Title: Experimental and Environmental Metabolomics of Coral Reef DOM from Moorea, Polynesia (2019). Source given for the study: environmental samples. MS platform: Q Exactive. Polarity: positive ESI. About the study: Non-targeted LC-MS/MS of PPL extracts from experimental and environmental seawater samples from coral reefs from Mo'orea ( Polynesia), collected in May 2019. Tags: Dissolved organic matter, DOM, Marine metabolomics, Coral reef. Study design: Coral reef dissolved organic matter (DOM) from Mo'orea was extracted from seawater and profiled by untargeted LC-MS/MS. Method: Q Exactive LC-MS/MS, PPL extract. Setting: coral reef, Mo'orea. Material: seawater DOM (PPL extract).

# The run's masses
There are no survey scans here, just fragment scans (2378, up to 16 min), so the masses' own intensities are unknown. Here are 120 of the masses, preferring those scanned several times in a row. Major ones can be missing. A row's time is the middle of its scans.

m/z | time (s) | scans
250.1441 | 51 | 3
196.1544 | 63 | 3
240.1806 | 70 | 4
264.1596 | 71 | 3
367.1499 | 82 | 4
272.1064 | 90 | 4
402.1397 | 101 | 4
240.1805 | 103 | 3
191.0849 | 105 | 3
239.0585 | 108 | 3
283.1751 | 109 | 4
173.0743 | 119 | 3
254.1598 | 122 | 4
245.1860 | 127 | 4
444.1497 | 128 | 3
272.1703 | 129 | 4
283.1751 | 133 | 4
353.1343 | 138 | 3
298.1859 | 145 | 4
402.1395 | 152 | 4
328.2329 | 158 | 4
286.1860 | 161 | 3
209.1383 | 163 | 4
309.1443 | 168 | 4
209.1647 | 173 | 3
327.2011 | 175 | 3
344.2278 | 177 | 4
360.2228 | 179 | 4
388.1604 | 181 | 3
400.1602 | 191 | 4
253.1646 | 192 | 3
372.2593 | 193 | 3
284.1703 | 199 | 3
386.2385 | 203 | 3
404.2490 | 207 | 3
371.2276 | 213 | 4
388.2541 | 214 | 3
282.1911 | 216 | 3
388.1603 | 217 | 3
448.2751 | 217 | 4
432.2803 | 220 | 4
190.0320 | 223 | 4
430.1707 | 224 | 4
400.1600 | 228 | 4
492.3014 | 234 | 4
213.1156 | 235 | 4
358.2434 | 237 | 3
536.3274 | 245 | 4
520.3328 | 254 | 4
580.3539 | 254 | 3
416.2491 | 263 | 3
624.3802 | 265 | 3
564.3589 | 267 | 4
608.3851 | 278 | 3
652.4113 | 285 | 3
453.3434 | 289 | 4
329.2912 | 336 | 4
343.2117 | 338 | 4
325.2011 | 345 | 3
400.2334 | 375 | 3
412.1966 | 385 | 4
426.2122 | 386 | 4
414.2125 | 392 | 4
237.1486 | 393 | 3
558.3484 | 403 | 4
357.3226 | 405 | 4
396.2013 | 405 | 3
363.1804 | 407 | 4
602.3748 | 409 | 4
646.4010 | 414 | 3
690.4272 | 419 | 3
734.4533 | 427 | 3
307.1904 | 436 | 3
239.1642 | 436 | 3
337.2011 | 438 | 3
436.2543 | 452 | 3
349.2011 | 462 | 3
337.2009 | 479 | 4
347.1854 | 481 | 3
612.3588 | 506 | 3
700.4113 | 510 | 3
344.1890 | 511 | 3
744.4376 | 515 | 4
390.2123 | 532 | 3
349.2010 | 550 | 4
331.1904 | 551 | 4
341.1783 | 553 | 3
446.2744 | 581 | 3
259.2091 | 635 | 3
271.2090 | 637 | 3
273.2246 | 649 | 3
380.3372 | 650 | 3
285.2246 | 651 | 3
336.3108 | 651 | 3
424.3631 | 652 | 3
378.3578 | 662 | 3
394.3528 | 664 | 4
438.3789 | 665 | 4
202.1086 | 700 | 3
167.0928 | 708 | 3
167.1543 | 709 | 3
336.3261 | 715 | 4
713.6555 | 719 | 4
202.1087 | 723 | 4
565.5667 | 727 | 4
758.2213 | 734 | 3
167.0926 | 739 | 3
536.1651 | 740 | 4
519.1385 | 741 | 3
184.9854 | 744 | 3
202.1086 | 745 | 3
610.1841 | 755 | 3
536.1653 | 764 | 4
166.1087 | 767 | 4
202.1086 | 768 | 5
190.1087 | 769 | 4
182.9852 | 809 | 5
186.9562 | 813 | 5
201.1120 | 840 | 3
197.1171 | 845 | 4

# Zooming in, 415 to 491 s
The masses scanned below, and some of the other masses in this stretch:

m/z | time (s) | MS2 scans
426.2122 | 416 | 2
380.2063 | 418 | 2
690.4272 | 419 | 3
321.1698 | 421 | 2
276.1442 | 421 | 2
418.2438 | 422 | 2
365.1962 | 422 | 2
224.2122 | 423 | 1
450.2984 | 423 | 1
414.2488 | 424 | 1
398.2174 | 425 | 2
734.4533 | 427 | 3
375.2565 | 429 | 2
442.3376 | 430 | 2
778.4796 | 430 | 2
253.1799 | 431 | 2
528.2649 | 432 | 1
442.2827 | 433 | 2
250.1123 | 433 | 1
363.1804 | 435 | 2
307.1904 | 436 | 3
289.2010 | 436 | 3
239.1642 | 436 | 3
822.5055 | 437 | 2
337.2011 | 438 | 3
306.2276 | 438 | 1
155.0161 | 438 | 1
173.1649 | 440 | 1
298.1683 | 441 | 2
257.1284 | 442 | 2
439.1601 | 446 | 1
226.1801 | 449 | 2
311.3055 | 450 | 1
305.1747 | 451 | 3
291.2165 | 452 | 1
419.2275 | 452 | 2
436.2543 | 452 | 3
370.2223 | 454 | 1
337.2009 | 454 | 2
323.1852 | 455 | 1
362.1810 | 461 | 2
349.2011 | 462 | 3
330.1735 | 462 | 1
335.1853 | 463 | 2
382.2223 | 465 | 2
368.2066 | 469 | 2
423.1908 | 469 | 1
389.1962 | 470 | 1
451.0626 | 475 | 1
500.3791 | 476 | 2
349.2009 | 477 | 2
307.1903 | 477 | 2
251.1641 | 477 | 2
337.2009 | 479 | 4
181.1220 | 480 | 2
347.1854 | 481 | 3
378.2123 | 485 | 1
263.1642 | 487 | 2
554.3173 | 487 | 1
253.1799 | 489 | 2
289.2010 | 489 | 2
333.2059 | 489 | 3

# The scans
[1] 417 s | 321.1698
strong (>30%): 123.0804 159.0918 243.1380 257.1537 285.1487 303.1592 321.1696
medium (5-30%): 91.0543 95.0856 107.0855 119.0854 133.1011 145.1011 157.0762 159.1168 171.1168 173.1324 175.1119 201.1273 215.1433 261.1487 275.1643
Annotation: Composition C18H25O5+; not identified further.
Assigned peaks: 321.1696: C18H25O5+ (precursor) | 303.1592: C18H23O4+ (H2O lost) | 285.1487: C18H21O3+ (2 H2O lost) | 275.1643: C17H23O3+ (CH2O2 lost) | 261.1487: C16H21O3+ (C2H4O2 lost) | 257.1537: C17H21O2+ (CH2O2 + H2O lost) | 243.1380: C16H19O2+ (C2H6O3 lost) | 215.1433: C15H19O+ | 201.1273: C14H17O+ | 175.1119: C12H15O+ | 173.1324: C13H17+ | 171.1168: C13H15+ | 159.1168: C12H15+ | 145.1011: C11H13+ | 133.1011: C10H13+ | 123.0804: C8H11O+ | 119.0854: C9H11+ | 107.0855: C8H11+ | 95.0856: C7H11+ | 91.0543: C7H7+

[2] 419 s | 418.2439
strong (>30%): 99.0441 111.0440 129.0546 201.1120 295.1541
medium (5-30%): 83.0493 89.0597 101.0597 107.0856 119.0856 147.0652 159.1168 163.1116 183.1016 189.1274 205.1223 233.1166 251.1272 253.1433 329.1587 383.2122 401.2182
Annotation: Composition C20H36NO8+; not identified further.
Assigned peaks: 401.2182: C20H33O8+ (NH3 lost) | 329.1587: C16H25O7+ (C4H11NO lost) | 253.1433: C14H21O4+ | 205.1223: C13H17O2+ | 201.1120: C10H17O4+ | 189.1274: C13H17O+ | 183.1016: C10H15O3+ | 163.1116: C11H15O+ | 159.1168: C12H15+ | 147.0652: C6H11O4+ | 129.0546: C6H9O3+ | 119.0856: C9H11+ | 111.0440: C6H7O2+ | 107.0856: C8H11+ | 101.0597: C5H9O2+ | 99.0441: C5H7O2+ | 89.0597: C4H9O2+ | 83.0493: C5H7O+

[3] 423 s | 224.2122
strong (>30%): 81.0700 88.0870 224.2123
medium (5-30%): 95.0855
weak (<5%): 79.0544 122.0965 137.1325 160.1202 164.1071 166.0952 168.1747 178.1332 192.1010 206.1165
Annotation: C13H26N3+; most likely C13H25N3 as [M+H]+. No structure assigned.
Assigned peaks: 224.2123: C13H26N3+ (precursor) | 95.0855: C7H11+ | 88.0870: C3H10N3+ | 81.0700: C6H9+

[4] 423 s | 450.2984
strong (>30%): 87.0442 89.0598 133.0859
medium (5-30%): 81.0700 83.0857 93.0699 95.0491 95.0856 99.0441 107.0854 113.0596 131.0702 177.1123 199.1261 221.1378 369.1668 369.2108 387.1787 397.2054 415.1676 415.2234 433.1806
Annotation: Low-mass fragments fit 133.0859 C6H13O3+, 131.0702 C6H11O3+, 113.0596 C6H9O2+, 107.0854 C8H11+, 99.0441 C5H7O2+, 95.0856 C7H11+, 95.0491 C6H7O+, 93.0699 C7H9+, 89.0598 C4H9O2+, 87.0442 C4H7O2+, 83.0857 C6H11+, 81.0700 C6H9+. Commonly read as 133.0859 (polyethylene glycol unit), 89.0598 (polyethylene glycol unit), though other structures fit. Ranked ion formulas (unconfirmed): C22H45NO6P+ 0.16. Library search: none.

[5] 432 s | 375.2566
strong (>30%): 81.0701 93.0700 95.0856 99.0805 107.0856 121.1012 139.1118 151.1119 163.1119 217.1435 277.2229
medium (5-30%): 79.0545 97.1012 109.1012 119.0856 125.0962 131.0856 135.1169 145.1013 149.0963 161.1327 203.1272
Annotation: Ranked ion formulas (unconfirmed): C20H39O4S+ 0.67. If right, neutral C20H38O4S, [M+H]+. If C20H39O4S+: assigned ions: 217.1435 C11H21O4+, 203.1272 C10H19O4+, 163.1119 C11H15O+, 161.1327 C12H17+, 151.1119 C10H15O+, 149.0963 C10H13O+, 145.1013 C11H13+, 139.1118 C9H15O+, 135.1169 C10H15+, 131.0856 C10H11+, 125.0962 C8H13O+, 121.1012 C9H13+, 119.0856 C9H11+, 109.1012 C8H13+, 107.0856 C8H11+, 99.0805 C6H11O+, 97.1012 C7H13+, 95.0856 C7H11+, 93.0700 C7H9+, 81.0701 C6H9+, 79.0545 C6H7+. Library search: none.

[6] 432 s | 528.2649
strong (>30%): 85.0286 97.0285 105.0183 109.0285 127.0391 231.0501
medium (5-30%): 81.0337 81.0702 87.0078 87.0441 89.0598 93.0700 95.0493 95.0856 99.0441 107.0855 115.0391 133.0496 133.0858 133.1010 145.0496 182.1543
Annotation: C22H42NO13+; most likely C22H38O13 as [M+NH4]+. No structure assigned.
Assigned peaks: 231.0501: C9H11O7+ | 182.1543: C11H20NO+ | 145.0496: C6H9O4+ | 133.1010: C10H13+ | 133.0858: C6H13O3+ | 133.0496: C5H9O4+ | 127.0391: C6H7O3+ | 115.0391: C5H7O3+ | 109.0285: C6H5O2+ | 107.0855: C8H11+ | 105.0183: C3H5O4+ | 99.0441: C5H7O2+ | 97.0285: C5H5O2+ | 95.0856: C7H11+ | 95.0493: C6H7O+ | 93.0700: C7H9+ | 89.0598: C4H9O2+ | 87.0441: C4H7O2+ | 87.0078: C3H3O3+ | 85.0286: C4H5O2+ | 81.0702: C6H9+ | 81.0337: C5H5O+

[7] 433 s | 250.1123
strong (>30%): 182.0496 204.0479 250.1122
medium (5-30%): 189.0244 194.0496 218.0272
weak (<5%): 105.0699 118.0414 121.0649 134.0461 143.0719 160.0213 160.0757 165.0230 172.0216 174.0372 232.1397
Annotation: [M+H]+ of C11H15N5S; best candidate, uncertain: N-(3-methylbut-2-enyl)-2-methylsulfanyl-7H-purin-6-amine, CSc1nc(NCC=C(C)C)c2[nH]cnc2n1.
Structure candidates for C11H15N5S [M+H]+, most likely first: 60% N-(3-methylbut-2-enyl)-2-methylsulfanyl-7H-purin-6-amine, CSc1nc(NCC=C(C)C)c2[nH]cnc2n1 | 40% something else
Assigned peaks: 250.1122: C11H16N5S+ (precursor) | 194.0496: C7H8N5S+ (C4H8 lost) | 182.0496: C6H8N5S+ (C5H8 lost) | 134.0461: C5H4N5+

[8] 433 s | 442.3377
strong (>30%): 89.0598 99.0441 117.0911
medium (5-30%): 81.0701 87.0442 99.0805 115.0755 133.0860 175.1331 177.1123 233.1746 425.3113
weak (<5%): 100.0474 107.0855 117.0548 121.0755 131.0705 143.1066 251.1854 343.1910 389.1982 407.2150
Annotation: [M+NH4]+ of C21H44O8; a weak lead is PPG (7), CC(O)COC(C)COC(C)COC(C)COC(C)COC(C)COC(C)CO or something close to it.
Assigned peaks: 425.3113: C21H45O8+ (NH3 lost) | 233.1746: C12H25O4+ | 177.1123: C8H17O4+ | 175.1331: C9H19O3+ | 133.0860: C6H13O3+ | 117.0911: C6H13O2+ | 117.0548: C5H9O3+ | 115.0755: C6H11O2+ | 99.0805: C6H11O+ | 99.0441: C5H7O2+ | 89.0598: C4H9O2+ | 87.0442: C4H7O2+ | 81.0701: C6H9+

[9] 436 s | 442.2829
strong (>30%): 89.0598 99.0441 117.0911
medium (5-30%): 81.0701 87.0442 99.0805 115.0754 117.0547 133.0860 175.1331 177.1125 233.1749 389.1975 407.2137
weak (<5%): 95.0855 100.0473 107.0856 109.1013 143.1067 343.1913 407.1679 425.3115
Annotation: Tentative composition C20H44NO7S+. Another ion of the same compound would help confirm this.
Assigned peaks: 233.1749: C12H25O4+ | 177.1125: C8H17O4+ | 175.1331: C9H19O3+ | 143.1067: C8H15O2+ | 133.0860: C6H13O3+ | 117.0911: C6H13O2+ | 117.0547: C5H9O3+ | 115.0754: C6H11O2+ | 107.0856: C8H11+ | 99.0805: C6H11O+ | 99.0441: C5H7O2+ | 89.0598: C4H9O2+ | 87.0442: C4H7O2+ | 81.0701: C6H9+

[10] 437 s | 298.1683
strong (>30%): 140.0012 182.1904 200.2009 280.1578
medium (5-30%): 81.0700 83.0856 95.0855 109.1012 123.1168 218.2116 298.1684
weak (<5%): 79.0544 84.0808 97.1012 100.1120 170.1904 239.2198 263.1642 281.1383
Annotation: C12H28NO5S+; most likely C12H27NO5S as [M+H]+. No structure assigned.
Assigned peaks: 298.1684: C12H28NO5S+ (precursor) | 280.1578: C12H26NO4S+ (H2O lost) | 218.2116: C12H28NO2+ (SO3 lost) | 200.2009: C12H26NO+ (H2O4S lost) | 140.0012: C2H6NO4S+ | 123.1168: C9H15+ | 109.1012: C8H13+ | 97.1012: C7H13+ | 95.0855: C7H11+ | 83.0856: C6H11+ | 81.0700: C6H9+

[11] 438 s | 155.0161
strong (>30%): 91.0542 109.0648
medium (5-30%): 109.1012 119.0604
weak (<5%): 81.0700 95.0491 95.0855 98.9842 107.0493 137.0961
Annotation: [M+H-H2O]+ of C7H8O3S; probably p-Toluenesulfonic acid, Cc1ccc(S(=O)(=O)O)cc1 or a near isomer. Likely class: Benzene and substituted derivatives.
Structure candidates for C7H8O3S [M+H-H2O]+, most likely first: 39% p-Toluenesulfonic acid, Cc1ccc(S(=O)(=O)O)cc1 | 7% 3-methylbenzenesulfonic acid, Cc1cccc(S(=O)(=O)O)c1 | 54% something else
Assigned peaks: 91.0542: C7H7+ (O2S lost)

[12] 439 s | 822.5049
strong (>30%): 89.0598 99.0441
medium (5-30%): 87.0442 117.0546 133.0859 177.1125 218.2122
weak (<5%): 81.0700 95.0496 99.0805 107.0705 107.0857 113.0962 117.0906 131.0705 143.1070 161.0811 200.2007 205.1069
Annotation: C37H76NO18+; most likely C37H72O18 as [M+NH4]+. No structure assigned.
Assigned peaks: 218.2122: C12H28NO2+ | 177.1125: C8H17O4+ | 161.0811: C7H13O4+ | 133.0859: C6H13O3+ | 117.0546: C5H9O3+ | 99.0805: C6H11O+ | 99.0441: C5H7O2+ | 89.0598: C4H9O2+ | 87.0442: C4H7O2+

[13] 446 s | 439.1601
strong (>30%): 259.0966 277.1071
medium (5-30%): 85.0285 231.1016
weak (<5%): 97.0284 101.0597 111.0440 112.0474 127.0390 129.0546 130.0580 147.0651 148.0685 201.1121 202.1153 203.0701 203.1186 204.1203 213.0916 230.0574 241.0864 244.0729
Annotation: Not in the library, but it fragments like Torachrysone 8-O-Glucoside (COc1cc(OC2OC(CO)C(O)C(O)C2O)c2c(O)c(C(C)=O)c(C)cc2c1) offset by +30.0106 = +CH2O. So [M+H]+ of C21H26O10. Treat the relationship as a lead only.
Assigned peaks: 277.1071: C15H17O5+ | 259.0966: C15H15O4+ | 241.0864: C15H13O3+ | 231.1016: C14H15O3+ | 127.0390: C6H7O3+ | 111.0440: C6H7O2+ | 97.0284: C5H5O2+ | 85.0285: C4H5O2+

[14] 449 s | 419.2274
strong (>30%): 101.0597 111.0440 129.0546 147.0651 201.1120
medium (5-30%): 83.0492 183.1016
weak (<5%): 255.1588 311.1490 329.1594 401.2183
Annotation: [M+H]+ of C20H34O9. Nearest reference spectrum (AA-BD)2 linear, O=C(O)CCCCC(=O)OCCCCOC(=O)CCCCC(=O)OCCCCO; the fit is partial, so an isomer is as likely.
Assigned peaks: 401.2183: C20H33O8+ (H2O lost) | 329.1594: C16H25O7+ (C4H10O2 lost) | 255.1588: C14H23O4+ | 201.1120: C10H17O4+ | 183.1016: C10H15O3+ | 147.0651: C6H11O4+ | 129.0546: C6H9O3+ | 111.0440: C6H7O2+ | 101.0597: C5H9O2+ | 83.0492: C5H7O+

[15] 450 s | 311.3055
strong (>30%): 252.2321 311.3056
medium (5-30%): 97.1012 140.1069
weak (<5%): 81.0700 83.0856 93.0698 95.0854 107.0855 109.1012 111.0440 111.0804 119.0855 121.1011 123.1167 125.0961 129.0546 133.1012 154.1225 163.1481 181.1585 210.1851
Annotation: Composition C19H39N2O+; not identified further.
Assigned peaks: 311.3056: C19H39N2O+ (precursor) | 252.2321: C16H30NO+ (C3H9N lost) | 210.1851: C13H24NO+ | 140.1069: C8H14NO+ | 97.1012: C7H13+

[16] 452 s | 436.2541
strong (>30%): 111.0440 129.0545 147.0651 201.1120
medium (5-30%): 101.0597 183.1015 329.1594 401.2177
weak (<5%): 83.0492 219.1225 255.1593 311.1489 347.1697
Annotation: Appears at about the same time as scan 14, and the two masses fit one molecule, C20H34O9, as [M+H]+ there and [M+NH4]+ here. [M+NH4]+ of C20H34O9; best candidate, uncertain: (AA-BD)2 linear, O=C(O)CCCCC(=O)OCCCCOC(=O)CCCCC(=O)OCCCCO. Likely class: Hydroxy acids and derivatives.
Structure candidates for C20H34O9 [M+NH4]+, most likely first: 63% (AA-BD)2 linear, O=C(O)CCCCC(=O)OCCCCOC(=O)CCCCC(=O)OCCCCO | 37% something else
Assigned peaks: 401.2177: C20H33O8+ (H2O + NH3 lost) | 201.1120: C10H17O4+ | 183.1015: C10H15O3+ | 147.0651: C6H11O4+ | 129.0545: C6H9O3+ | 111.0440: C6H7O2+ | 101.0597: C5H9O2+ | 83.0492: C5H7O+

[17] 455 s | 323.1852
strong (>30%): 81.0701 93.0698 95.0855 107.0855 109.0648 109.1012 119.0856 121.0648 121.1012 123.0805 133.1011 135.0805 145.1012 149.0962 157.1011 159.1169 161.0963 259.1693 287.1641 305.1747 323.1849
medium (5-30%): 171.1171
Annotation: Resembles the [M+H-H2O]+ spectrum of Dihydroartemisinin (CC1CCC2C(C)C(O)OC3OC4(C)CCC1C32OO4, m/z 267.1591); the precursor differs by +C3H4O. That gives C18H27O5+. The scaffold is a hypothesis.
Assigned peaks: 323.1849: C18H27O5+ (precursor) | 305.1747: C18H25O4+ (H2O lost) | 287.1641: C18H23O3+ (2 H2O lost) | 259.1693: C17H23O2+ (CH2O2 + H2O lost) | 171.1171: C13H15+ | 161.0963: C11H13O+ | 157.1011: C12H13+ | 149.0962: C10H13O+ | 145.1012: C11H13+ | 135.0805: C9H11O+ | 133.1011: C10H13+ | 123.0805: C8H11O+ | 121.1012: C9H13+ | 121.0648: C8H9O+ | 119.0856: C9H11+ | 109.0648: C7H9O+ | 107.0855: C8H11+ | 95.0855: C7H11+ | 93.0698: C7H9+ | 81.0701: C6H9+

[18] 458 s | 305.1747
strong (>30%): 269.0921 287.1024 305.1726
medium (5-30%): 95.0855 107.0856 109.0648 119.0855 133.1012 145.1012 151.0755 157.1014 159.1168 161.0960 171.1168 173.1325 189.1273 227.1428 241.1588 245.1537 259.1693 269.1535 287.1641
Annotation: Composition C18H25O4+; not identified further.
Assigned peaks: 305.1726: C18H25O4+ (precursor) | 287.1641: C18H23O3+ (H2O lost) | 269.1535: C18H21O2+ (2 H2O lost) | 259.1693: C17H23O2+ (CH2O2 lost) | 245.1537: C16H21O2+ (C2H4O2 lost) | 241.1588: C17H21O+ (CH2O2 + H2O lost) | 227.1428: C16H19O+ (C2H6O3 lost) | 189.1273: C13H17O+ | 173.1325: C13H17+ | 171.1168: C13H15+ | 161.0960: C11H13O+ | 159.1168: C12H15+ | 157.1014: C12H13+ | 151.0755: C9H11O2+ | 145.1012: C11H13+ | 133.1012: C10H13+ | 119.0855: C9H11+ | 109.0648: C7H9O+ | 107.0856: C8H11+ | 95.0855: C7H11+

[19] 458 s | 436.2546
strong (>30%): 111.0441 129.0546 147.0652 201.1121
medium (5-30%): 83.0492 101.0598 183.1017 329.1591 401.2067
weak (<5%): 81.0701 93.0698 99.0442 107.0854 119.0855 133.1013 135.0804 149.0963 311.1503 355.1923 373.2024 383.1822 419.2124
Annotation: Elutes with scan 14, and the two masses fit one molecule, C20H34O9, as [M+H]+ there and [M+NH4]+ here. [M+NH4]+ of C20H34O9; best candidate, uncertain: (AA-BD)2 linear, O=C(O)CCCCC(=O)OCCCCOC(=O)CCCCC(=O)OCCCCO. Likely class: Hydroxy acids and derivatives.
Structure candidates for C20H34O9 [M+NH4]+, most likely first: 61% (AA-BD)2 linear, O=C(O)CCCCC(=O)OCCCCOC(=O)CCCCC(=O)OCCCCO | 39% something else
Assigned peaks: 201.1121: C10H17O4+ | 183.1017: C10H15O3+ | 147.0652: C6H11O4+ | 129.0546: C6H9O3+ | 111.0441: C6H7O2+ | 101.0598: C5H9O2+ | 83.0492: C5H7O+

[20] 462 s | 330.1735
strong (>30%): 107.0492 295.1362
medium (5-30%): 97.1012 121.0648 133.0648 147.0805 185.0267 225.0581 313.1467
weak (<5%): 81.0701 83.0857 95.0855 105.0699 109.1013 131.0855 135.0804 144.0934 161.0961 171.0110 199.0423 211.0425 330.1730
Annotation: C16H28NO4S+; most likely C16H24O4S as [M+NH4]+. No structure assigned.
Assigned peaks: 330.1730: C16H28NO4S+ (precursor) | 313.1467: C16H25O4S+ (NH3 lost) | 295.1362: C16H23O3S+ (H2O + NH3 lost) | 185.0267: C8H9O3S+ | 161.0961: C11H13O+ | 147.0805: C10H11O+ | 133.0648: C9H9O+ | 121.0648: C8H9O+ | 107.0492: C7H7O+ | 97.1012: C7H13+

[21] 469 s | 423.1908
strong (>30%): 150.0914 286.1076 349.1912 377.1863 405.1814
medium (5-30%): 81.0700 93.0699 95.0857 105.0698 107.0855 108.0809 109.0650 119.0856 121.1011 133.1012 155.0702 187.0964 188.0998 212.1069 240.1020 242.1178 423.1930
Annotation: C24H27N2O5+; most likely C24H26N2O5 as [M+H]+. No structure assigned.
Assigned peaks: 423.1930: C24H27N2O5+ (precursor) | 405.1814: C24H25N2O4+ (H2O lost) | 377.1863: C23H25N2O3+ (CH2O2 lost) | 349.1912: C22H25N2O2+ (C2H2O3 lost) | 286.1076: C16H16NO4+ | 242.1178: C15H16NO2+ | 240.1020: C15H14NO2+ | 212.1069: C14H14NO+ | 187.0964: C9H15O4+ | 155.0702: C8H11O3+ | 150.0914: C9H12NO+ | 133.1012: C10H13+ | 121.1011: C9H13+ | 119.0856: C9H11+ | 109.0650: C7H9O+ | 108.0809: C7H10N+ | 107.0855: C8H11+ | 105.0698: C8H9+ | 95.0857: C7H11+ | 93.0699: C7H9+ | 81.0700: C6H9+

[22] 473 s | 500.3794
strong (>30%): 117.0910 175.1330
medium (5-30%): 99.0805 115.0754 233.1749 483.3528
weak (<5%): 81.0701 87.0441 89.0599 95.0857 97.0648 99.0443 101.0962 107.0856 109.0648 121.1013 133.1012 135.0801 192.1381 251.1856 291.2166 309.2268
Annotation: Likely PPG (8), CC(O)COC(C)COC(C)COC(C)COC(C)COC(C)COC(C)COC(C)CO (C24H50O9, [M+NH4]+). Likely class: Organooxygen compounds.
Structure candidates for C24H50O9 [M+NH4]+, most likely first: 76% PPG (8), CC(O)COC(C)COC(C)COC(C)COC(C)COC(C)COC(C)COC(C)CO | 5% OCCCOCCCOCCCOCCCOCCCOCCCOCCCOCCCO | 4% CC(O)COC(C)COC(C)COC(C)COCC(C)OCC(C)OCC(C)OCC(C)O | 15% something else
Assigned peaks: 483.3528: C24H51O9+ (NH3 lost) | 233.1749: C12H25O4+ | 175.1330: C9H19O3+ | 117.0910: C6H13O2+ | 115.0754: C6H11O2+ | 99.0805: C6H11O+

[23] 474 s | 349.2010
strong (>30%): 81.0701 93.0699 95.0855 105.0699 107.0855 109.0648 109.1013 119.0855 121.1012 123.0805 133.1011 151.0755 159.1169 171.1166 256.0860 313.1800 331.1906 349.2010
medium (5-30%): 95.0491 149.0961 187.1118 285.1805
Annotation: C20H29O5+; most likely C20H28O5 as [M+H]+. No structure assigned.
Assigned peaks: 349.2010: C20H29O5+ (precursor) | 331.1906: C20H27O4+ (H2O lost) | 313.1800: C20H25O3+ (2 H2O lost) | 187.1118: C13H15O+ | 171.1166: C13H15+ | 159.1169: C12H15+ | 151.0755: C9H11O2+ | 149.0961: C10H13O+ | 133.1011: C10H13+ | 123.0805: C8H11O+ | 121.1012: C9H13+ | 119.0855: C9H11+ | 109.1013: C8H13+ | 109.0648: C7H9O+ | 107.0855: C8H11+ | 105.0699: C8H9+ | 95.0855: C7H11+ | 95.0491: C6H7O+ | 93.0699: C7H9+ | 81.0701: C6H9+

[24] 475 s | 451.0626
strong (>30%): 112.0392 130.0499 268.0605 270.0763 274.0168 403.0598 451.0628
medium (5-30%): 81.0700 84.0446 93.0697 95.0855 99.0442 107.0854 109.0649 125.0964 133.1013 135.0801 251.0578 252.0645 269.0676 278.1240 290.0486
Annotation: Mass differences fit CH4S to 403.0598. Ranked ion formulas (unconfirmed): C19H19N2O7S2+ 0.62. If right, neutral C19H18N2O7S2, [M+H]+. If C19H19N2O7S2+: assigned ions: 403.0598 C18H15N2O7S+, 290.0486 C14H12NO4S+, 274.0168 C13H8NO4S+, 270.0763 C15H12NO4+, 268.0605 C15H10NO4+, 135.0801 C9H11O+, 133.1013 C10H13+, 130.0499 C5H8NO3+, 125.0964 C8H13O+, 112.0392 C5H6NO2+, 109.0649 C7H9O+, 107.0854 C8H11+, 99.0442 C5H7O2+, 95.0855 C7H11+, 93.0697 C7H9+, 84.0446 C4H6NO+, 81.0700 C6H9+. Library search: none.

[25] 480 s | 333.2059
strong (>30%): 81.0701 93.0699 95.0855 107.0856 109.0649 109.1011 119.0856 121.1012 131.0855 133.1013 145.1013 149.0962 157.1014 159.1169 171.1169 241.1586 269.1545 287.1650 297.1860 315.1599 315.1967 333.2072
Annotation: Composition C20H29O4+; not identified further.
Assigned peaks: 333.2072: C20H29O4+ (precursor) | 287.1650: C18H23O3+ (C2H6O lost) | 269.1545: C18H21O2+ | 241.1586: C17H21O+ (C3H8O3 lost) | 171.1169: C13H15+ | 159.1169: C12H15+ | 157.1014: C12H13+ | 149.0962: C10H13O+ | 145.1013: C11H13+ | 133.1013: C10H13+ | 131.0855: C10H11+ | 121.1012: C9H13+ | 119.0856: C9H11+ | 109.1011: C8H13+ | 109.0649: C7H9O+ | 107.0856: C8H11+ | 95.0855: C7H11+ | 93.0699: C7H9+ | 81.0701: C6H9+

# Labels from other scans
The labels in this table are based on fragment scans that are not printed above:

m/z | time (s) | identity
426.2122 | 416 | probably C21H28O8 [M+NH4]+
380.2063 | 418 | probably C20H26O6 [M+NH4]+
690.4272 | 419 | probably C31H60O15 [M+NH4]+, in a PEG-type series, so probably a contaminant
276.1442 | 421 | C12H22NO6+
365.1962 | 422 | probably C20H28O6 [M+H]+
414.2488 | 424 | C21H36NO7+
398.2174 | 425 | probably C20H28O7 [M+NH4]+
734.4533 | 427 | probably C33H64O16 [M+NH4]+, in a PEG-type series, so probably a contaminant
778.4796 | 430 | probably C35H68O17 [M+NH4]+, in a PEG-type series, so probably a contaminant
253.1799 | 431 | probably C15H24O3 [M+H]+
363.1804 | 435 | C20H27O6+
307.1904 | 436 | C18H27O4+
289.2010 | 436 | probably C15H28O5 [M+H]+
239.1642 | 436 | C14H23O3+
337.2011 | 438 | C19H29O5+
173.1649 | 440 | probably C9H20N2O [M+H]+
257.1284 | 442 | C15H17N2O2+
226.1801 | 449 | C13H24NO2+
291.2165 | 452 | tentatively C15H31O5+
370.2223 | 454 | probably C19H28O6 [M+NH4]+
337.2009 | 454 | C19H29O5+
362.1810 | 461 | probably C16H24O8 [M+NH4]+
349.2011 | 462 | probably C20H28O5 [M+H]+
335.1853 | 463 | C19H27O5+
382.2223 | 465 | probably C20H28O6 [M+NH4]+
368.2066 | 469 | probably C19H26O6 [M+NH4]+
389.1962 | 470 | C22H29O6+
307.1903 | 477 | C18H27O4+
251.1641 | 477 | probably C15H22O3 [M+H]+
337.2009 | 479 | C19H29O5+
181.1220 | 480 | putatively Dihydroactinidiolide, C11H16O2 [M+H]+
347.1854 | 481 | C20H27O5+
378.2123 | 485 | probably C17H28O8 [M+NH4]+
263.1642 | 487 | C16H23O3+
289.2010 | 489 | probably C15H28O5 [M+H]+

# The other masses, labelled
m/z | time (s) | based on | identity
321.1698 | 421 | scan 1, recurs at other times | C18H25O5+ (perhaps background, or a peak's tail)
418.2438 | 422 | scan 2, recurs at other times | C20H36NO8+ (perhaps background, or a peak's tail)
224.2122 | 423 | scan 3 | probably C13H25N3 [M+H]+
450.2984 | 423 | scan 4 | not assigned
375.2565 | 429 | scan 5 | not assigned
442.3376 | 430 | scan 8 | tentatively PPG (7) or an isomer, C21H44O8 [M+NH4]+, usually a lab contaminant
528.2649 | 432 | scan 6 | probably C22H38O13 [M+NH4]+
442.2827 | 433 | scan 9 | tentatively C20H44NO7S+
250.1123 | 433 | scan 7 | tentatively N-(3-methylbut-2-enyl)-2-methylsulfanyl-7H-purin-6-amine, C11H15N5S [M+H]+
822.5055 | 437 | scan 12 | probably C37H72O18 [M+NH4]+, in a PEG-type series, so probably a contaminant
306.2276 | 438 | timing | probably [M+NH4]+ of the molecule that gives 289.2010 (C15H28O5)
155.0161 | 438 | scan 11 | likely p-Toluenesulfonic acid or an isomer, C7H8O3S [M+H-H2O]+, usually a lab contaminant
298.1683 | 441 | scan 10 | probably C12H27NO5S [M+H]+
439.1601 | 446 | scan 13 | probably C21H26O10 [M+H]+
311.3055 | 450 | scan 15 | C19H39N2O+
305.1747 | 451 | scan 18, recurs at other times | C18H25O4+ (perhaps background, or a peak's tail)
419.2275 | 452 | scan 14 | tentatively (AA-BD)2 linear or an isomer, C20H34O9 [M+H]+, usually a lab contaminant
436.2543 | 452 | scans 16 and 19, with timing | probably [M+NH4]+ of the molecule that gives 419.2275 (tentatively (AA-BD)2 linear or an isomer), usually a lab contaminant
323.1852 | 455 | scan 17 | C18H27O5+
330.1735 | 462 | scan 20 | probably C16H24O4S [M+NH4]+
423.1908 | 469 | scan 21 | probably C24H26N2O5 [M+H]+
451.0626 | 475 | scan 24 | not assigned
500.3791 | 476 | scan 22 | likely PPG (8), C24H50O9 [M+NH4]+, usually a lab contaminant
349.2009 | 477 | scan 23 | probably C20H28O5 [M+H]+
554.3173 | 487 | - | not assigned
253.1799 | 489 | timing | probably [M+H-2H2O]+ of the molecule that gives 289.2010 (C15H28O5)
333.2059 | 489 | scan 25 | C20H29O4+

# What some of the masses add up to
- At 436 s, 2 masses probably come from one molecule, C15H28O5: 289.2010 [M+H]+ and 306.2276 [M+NH4]+.
- At 452 s, 2 masses probably come from one molecule, tentatively (AA-BD)2 linear or an isomer (C20H34O9), usually a lab contaminant: 419.2275 [M+H]+ and 436.2543 [M+NH4]+.
- At 489 s, 2 masses probably come from one molecule, C15H28O5: 289.2010 [M+H]+ and 253.1799 [M+H-2H2O]+.